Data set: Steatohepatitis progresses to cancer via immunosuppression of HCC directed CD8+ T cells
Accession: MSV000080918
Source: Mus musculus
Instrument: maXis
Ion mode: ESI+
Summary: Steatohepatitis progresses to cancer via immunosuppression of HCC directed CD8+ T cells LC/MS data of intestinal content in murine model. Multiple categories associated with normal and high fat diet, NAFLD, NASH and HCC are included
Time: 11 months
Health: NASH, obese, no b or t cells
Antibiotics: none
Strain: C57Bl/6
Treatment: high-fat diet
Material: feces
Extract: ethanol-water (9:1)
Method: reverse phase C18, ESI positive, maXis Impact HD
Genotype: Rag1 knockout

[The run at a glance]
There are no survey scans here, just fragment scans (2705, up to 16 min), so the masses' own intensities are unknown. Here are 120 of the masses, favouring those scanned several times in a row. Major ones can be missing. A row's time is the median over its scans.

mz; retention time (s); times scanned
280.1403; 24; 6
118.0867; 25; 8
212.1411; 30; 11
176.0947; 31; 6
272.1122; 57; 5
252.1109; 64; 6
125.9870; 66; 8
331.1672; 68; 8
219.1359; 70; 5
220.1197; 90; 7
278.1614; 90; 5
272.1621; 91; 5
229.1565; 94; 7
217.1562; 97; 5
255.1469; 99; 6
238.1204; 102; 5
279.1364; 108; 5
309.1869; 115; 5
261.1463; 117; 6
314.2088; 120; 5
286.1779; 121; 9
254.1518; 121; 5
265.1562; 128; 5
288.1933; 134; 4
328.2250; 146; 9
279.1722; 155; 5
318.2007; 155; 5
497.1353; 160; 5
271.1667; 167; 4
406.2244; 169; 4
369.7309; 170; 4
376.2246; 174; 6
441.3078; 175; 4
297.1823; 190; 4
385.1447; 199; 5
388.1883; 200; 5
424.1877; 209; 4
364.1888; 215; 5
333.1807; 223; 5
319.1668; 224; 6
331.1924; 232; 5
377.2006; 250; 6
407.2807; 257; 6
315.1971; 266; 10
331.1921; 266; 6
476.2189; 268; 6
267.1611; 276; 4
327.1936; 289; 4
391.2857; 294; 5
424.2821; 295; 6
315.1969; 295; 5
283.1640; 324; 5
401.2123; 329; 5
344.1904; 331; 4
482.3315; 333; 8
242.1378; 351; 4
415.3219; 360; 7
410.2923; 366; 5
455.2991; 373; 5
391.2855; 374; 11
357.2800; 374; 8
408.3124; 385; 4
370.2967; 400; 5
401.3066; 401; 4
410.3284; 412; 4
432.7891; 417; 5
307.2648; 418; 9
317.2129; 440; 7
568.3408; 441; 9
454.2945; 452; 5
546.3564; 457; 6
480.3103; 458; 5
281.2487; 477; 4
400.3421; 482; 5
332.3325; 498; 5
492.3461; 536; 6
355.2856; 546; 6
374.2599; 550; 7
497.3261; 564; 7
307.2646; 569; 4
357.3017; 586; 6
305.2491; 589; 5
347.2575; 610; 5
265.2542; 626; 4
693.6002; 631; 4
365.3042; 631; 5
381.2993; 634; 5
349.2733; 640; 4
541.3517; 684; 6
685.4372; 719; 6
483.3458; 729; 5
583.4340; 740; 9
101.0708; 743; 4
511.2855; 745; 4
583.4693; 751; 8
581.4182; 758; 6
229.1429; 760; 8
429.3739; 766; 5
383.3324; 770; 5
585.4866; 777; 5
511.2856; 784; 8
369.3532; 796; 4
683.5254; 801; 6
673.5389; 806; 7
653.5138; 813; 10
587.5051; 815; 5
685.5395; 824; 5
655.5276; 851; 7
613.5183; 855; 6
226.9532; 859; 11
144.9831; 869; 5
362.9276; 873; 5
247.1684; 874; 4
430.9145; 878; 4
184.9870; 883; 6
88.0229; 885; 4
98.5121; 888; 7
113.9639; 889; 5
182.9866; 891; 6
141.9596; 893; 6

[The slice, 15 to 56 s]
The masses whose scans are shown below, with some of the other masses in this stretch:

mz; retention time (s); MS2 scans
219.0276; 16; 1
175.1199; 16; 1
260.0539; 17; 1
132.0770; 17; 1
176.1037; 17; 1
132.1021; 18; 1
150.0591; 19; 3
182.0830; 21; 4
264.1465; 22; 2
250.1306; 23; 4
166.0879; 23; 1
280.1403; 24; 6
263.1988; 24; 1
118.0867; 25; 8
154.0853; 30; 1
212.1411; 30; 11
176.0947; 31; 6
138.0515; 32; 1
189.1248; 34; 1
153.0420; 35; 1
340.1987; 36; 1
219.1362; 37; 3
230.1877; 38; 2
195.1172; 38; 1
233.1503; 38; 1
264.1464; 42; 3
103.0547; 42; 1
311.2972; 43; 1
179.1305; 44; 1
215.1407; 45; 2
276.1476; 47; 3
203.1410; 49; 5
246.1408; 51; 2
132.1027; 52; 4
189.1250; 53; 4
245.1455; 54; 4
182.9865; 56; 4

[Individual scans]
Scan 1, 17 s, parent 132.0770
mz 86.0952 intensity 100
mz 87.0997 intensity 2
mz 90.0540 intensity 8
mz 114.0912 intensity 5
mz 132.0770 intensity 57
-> Composition C4H10N3O2+; not identified further. A better scan would help confirm this.

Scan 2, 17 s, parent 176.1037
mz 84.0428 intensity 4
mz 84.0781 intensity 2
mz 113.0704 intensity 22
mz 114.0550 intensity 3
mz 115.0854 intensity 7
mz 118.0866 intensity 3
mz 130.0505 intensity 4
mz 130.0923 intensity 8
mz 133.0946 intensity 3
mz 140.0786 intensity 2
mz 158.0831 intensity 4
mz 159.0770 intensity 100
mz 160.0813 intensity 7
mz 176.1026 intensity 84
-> C6H14N3O3+; most likely C6H13N3O3 as [M+H]+. No structure assigned. A better scan would help confirm this. Estimated probability 0.89.
Annotated peaks:
130.0505 C5H8NO3+
159.0770 C6H11N2O3+
176.1026 C6H14N3O3+ precursor
Possible structures for C6H13N3O3 [M+H]+ (probability):
Citrulline, NC(=O)NCCCC(N)C(=O)O, p=0.32
other, p=0.68

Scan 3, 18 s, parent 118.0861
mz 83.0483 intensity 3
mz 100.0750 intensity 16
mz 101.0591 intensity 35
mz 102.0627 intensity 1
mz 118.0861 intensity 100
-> Composition C5H12NO2+; not identified further. A better scan would help confirm this.

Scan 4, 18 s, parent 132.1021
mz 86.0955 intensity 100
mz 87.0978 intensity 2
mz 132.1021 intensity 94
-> Tentative composition C6H14NO2+. The call may need more than this one scan.

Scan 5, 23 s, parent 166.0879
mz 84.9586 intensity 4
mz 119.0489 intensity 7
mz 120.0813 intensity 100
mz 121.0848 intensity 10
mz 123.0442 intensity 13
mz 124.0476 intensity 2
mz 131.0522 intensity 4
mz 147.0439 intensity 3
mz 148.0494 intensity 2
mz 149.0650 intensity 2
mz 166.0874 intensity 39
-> Tentative composition C9H12NO2+. A better scan would help confirm this. Estimated probability 0.54.
Annotated peaks:
119.0489 C8H7O+
120.0813 C8H10N+
123.0442 C7H7O2+
166.0874 C9H12NO2+ precursor
Possible structures for C9H11NO2 [M+H]+ (probability):
Phenylalanine, NC(Cc1ccccc1)C(=O)O, p=0.29
other, p=0.71

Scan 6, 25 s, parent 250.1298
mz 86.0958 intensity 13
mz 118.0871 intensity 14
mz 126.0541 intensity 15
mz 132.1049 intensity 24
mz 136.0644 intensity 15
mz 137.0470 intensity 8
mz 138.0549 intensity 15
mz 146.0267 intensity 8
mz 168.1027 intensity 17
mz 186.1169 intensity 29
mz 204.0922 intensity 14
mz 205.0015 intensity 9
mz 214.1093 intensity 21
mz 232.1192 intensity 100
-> Tentative composition C10H20NO6+. A better scan would help confirm this. Estimated probability 0.76.
Annotated peaks:
118.0871 C5H12NO2+
138.0549 C7H8NO2+
168.1027 C9H14NO2+
214.1093 C10H16NO4+
232.1192 C10H18NO5+

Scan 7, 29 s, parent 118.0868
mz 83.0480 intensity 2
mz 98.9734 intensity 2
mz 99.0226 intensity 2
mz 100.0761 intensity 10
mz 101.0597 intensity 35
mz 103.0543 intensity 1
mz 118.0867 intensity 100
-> Composition C5H12NO2+; not identified further. Estimated probability 1.00.
Annotated peaks:
100.0761 C5H10NO+
101.0597 C5H9O2+
118.0867 C5H12NO2+ precursor

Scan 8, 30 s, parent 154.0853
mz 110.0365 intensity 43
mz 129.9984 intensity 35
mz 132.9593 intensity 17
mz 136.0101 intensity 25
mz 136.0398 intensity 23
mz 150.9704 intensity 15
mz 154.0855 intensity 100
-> Tentative composition C6H13NNaO2+. A better scan would help confirm this.

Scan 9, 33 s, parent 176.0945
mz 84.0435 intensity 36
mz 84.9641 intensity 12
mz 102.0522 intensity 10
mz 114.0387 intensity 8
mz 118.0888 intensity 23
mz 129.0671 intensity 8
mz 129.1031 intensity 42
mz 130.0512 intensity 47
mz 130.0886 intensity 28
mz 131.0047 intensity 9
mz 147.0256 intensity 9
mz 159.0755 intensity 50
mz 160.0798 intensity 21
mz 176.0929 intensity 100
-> Mass differences fit CH2O2 to 130.0886. Low-mass fragments fit 130.0512 C5H8NO3+.

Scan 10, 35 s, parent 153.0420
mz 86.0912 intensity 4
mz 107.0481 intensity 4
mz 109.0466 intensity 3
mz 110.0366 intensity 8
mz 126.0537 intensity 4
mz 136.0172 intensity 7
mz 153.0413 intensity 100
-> Composition C5H5N4O2+; not identified further. A better scan would help confirm this.

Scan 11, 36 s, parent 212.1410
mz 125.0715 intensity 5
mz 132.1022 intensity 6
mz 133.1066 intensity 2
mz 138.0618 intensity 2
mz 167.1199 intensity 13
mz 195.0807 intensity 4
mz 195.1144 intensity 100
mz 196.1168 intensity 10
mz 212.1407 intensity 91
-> Tentative composition C10H18N3O2+. A better scan would help confirm this. Estimated probability 0.89.
Annotated peaks:
125.0715 C6H9N2O+
132.1022 C6H14NO2+
195.1144 C10H15N2O2+
212.1407 C10H18N3O2+ precursor
Possible structures for C10H17N3O2 [M+H]+ (probability):
NCCCC1NC(=O)C2CCCN2C1=O, p=0.23
other, p=0.77

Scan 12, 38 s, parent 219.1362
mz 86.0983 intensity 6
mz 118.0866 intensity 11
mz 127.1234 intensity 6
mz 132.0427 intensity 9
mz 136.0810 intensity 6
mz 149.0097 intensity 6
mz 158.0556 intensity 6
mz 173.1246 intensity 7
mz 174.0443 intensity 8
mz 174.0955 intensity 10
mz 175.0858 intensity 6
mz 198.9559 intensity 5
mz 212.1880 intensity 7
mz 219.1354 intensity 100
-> Low-mass fragments fit 127.1234 C7H15N2+, 118.0866 C5H12NO2+.

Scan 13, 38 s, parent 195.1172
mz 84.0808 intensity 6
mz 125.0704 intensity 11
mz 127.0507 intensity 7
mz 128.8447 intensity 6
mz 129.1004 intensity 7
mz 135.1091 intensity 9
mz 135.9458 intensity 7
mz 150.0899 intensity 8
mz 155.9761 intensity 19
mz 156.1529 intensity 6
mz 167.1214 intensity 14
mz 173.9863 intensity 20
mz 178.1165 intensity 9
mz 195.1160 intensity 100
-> No annotation.

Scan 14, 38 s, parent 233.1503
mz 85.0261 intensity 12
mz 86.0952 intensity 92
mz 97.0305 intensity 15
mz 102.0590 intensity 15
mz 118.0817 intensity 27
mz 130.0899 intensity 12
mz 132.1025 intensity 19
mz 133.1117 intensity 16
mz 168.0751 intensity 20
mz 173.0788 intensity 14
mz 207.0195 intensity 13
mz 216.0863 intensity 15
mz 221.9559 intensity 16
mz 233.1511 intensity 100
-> Composition C10H21N2O4+; not identified further. A better scan would help confirm this.

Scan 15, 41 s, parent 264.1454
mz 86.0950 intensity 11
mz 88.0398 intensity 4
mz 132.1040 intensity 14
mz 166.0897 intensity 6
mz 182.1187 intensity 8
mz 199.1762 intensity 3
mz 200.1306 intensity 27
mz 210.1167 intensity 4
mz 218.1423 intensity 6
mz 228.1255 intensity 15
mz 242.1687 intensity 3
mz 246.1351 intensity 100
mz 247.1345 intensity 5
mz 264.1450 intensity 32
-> Composition C11H22NO6+; not identified further. A better scan would help confirm this. Estimated probability 0.96.
Annotated peaks:
182.1187 C10H16NO2+
228.1255 C11H18NO4+
246.1351 C11H20NO5+
264.1450 C11H22NO6+ precursor

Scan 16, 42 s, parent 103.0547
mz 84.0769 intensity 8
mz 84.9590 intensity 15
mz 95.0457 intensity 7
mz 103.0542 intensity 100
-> Tentative composition C8H7+. Possibly formed in the source.

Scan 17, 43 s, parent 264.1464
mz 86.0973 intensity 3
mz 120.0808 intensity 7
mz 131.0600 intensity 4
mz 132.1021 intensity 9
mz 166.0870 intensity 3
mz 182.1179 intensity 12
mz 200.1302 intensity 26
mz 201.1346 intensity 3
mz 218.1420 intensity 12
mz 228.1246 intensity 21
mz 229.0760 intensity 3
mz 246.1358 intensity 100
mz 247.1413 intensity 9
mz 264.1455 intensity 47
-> C11H22NO6+; most likely C11H21NO6 as [M+H]+. No structure assigned. Estimated probability 0.97. Likely class: Carboxylic acids and derivatives.
Annotated peaks:
120.0808 C8H10N+
132.1021 C6H14NO2+
182.1179 C10H16NO2+
200.1302 C10H18NO3+
228.1246 C11H18NO4+
246.1358 C11H20NO5+
264.1455 C11H22NO6+ precursor
Possible structures for C11H21NO6 [M+H]+ (probability):
CC(C)CC(NCC(=O)C(O)C(O)CO)C(=O)O, p=0.19
CC(C)CC(NCC1(O)OCC(O)C1O)C(=O)O (in silico), p=0.11
CCC(C)C(NCC(=O)C(O)C(O)CO)C(=O)O, p=0.04
other, p=0.66

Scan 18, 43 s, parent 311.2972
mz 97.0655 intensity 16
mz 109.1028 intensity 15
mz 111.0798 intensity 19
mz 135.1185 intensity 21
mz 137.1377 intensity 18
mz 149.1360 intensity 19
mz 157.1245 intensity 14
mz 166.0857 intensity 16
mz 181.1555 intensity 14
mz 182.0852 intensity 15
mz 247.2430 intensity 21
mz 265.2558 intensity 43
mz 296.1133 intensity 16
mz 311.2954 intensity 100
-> Composition C20H39O2+; not identified further. A better scan would help confirm this. Much of the strong signal is not assigned to this ion.

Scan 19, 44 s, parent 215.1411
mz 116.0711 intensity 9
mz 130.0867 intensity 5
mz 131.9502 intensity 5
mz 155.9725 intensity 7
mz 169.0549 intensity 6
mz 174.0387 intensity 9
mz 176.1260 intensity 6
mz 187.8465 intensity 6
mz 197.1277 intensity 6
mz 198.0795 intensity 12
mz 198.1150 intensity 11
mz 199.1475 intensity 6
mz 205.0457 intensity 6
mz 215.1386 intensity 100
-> Tentative composition C10H19N2O3+. A better scan would help confirm this.

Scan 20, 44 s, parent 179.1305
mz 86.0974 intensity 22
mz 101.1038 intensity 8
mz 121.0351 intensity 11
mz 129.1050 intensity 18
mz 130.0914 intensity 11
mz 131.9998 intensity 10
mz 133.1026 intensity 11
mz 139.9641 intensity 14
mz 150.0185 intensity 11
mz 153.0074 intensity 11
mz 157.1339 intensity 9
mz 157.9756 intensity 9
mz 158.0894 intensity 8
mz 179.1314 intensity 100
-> Low-mass fragments fit 133.1026 C10H13+, 86.0974 C5H12N+. Often a marker: 86.0974 (leucine or isoleucine immonium); isomers are possible.

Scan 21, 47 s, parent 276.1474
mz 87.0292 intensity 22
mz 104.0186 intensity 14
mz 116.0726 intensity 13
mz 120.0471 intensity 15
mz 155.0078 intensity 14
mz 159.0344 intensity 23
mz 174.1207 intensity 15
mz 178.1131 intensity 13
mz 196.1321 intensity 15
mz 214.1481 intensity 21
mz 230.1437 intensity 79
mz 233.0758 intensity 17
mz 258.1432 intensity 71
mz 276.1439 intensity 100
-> No confident match or formula.

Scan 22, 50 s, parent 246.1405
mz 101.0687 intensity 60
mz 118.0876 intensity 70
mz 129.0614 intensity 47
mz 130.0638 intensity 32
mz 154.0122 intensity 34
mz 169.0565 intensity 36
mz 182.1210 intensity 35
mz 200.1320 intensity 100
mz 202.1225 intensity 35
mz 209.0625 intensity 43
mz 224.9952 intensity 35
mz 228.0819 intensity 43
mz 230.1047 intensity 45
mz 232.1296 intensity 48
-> No annotation.

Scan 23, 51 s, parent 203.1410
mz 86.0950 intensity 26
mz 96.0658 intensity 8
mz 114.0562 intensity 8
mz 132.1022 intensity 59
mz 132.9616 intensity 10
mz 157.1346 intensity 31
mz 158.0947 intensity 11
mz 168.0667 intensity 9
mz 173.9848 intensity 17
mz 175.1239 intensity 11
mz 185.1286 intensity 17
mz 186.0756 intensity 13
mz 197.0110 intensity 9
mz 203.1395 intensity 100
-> Composition C9H19N2O3+; not identified further. A better scan would help confirm this.

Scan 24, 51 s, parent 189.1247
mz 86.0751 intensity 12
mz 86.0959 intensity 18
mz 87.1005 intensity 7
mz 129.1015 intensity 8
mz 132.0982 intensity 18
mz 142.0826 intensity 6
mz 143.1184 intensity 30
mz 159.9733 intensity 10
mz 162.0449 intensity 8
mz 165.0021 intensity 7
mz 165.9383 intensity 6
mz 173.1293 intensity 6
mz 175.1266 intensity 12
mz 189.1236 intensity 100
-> C8H17N2O3+; most likely C8H16N2O3 as [M+H]+. No structure assigned.

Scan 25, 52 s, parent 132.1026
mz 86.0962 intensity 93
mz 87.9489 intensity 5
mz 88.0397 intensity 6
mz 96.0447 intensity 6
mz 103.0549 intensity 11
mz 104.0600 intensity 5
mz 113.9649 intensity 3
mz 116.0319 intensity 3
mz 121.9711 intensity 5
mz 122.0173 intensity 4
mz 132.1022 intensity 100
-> Tentatively Leucine, CC(C)CC(N)C(=O)O or a related isomer (C6H13NO2, [M+H]+). Estimated probability 0.58. Likely class: Carboxylic acids and derivatives.
Annotated peaks:
86.0962 C5H12N+
88.0397 C3H6NO2+
132.1022 C6H14NO2+ precursor
Possible structures for C6H13NO2 [M+H]+ (probability):
Leucine, CC(C)CC(N)C(=O)O, p=0.29
Isoleucine, CCC(C)C(N)C(=O)O, p=0.05
other, p=0.66

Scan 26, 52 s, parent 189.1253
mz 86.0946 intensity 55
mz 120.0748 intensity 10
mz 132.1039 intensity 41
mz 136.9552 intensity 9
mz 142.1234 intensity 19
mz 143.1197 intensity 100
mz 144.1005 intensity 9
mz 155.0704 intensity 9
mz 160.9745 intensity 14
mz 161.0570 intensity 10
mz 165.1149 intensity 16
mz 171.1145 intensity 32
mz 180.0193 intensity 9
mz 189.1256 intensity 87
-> Composition C8H17N2O3+; not identified further. A better scan would help confirm this.

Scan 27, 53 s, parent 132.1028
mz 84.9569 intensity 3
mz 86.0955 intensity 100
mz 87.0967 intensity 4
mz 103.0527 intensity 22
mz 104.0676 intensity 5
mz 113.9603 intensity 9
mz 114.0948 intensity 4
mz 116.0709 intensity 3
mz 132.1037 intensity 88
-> Composition C6H14NO2+; not identified further. A better scan would help confirm this.

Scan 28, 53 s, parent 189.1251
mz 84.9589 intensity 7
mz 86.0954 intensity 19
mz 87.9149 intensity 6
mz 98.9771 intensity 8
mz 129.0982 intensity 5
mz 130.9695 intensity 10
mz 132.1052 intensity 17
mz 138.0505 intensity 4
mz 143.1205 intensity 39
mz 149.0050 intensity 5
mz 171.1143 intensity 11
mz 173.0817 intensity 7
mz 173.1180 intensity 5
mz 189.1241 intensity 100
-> Composition C8H17N2O3+; not identified further. A better scan would help confirm this.

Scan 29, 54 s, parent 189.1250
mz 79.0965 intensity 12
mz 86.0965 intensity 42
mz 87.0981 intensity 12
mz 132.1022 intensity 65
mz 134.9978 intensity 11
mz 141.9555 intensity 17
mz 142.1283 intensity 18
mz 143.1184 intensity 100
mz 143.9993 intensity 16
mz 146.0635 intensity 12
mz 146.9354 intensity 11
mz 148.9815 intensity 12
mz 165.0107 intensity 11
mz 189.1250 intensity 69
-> C8H17N2O3+; most likely C8H16N2O3 as [M+H]+. No structure assigned. Estimated probability 0.91. Likely class: Carboxylic acids and derivatives.
Annotated peaks:
86.0965 C5H12N+
132.1022 C6H14NO2+
143.1184 C7H15N2O+
189.1250 C8H17N2O3+ precursor
Possible structures for C8H16N2O3 [M+H]+ (probability):
Gly-Leu, CC(C)CC(NC(=O)CN)C(=O)O, p=0.26
Gly-Ile, CCC(C)C(NC(=O)CN)C(=O)O, p=0.05
other, p=0.69

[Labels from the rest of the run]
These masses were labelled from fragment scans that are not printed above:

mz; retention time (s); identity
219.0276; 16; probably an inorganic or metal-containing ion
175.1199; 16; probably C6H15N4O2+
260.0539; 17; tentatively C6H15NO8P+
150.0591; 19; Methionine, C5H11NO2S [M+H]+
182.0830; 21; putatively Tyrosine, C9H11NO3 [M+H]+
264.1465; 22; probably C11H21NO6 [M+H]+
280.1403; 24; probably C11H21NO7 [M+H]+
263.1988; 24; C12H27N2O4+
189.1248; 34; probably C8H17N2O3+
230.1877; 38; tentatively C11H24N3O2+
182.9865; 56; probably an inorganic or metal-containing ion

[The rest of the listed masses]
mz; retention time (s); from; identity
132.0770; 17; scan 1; probably C4H10N3O2+
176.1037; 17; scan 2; probably C6H13N3O3 [M+H]+
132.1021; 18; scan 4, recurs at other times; tentatively C6H14NO2+ (perhaps background, or a peak's tail)
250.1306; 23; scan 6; tentatively C10H20NO6+
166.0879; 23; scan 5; tentatively C9H12NO2+
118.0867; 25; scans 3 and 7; probably C5H12NO2+
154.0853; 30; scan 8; tentatively C6H13NNaO2+
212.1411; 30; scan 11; tentatively C10H18N3O2+
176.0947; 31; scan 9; unassigned
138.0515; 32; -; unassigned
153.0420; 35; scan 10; probably C5H5N4O2+
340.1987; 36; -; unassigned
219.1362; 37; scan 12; unassigned
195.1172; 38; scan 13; unassigned
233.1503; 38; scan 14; probably C10H21N2O4+
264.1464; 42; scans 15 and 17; probably C11H21NO6 [M+H]+
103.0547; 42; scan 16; tentatively C8H7+
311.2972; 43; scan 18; probably C20H39O2+ (the spectrum may be mixed)
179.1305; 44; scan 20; unassigned
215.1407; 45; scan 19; tentatively C10H19N2O3+
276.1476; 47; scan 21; unassigned
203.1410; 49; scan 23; probably C9H19N2O3+
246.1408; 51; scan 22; unassigned
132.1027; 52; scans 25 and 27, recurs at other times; tentatively Leucine or an isomer, C6H13NO2 [M+H]+ (perhaps background, or a peak's tail)
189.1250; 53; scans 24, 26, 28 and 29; probably C8H16N2O3 [M+H]+
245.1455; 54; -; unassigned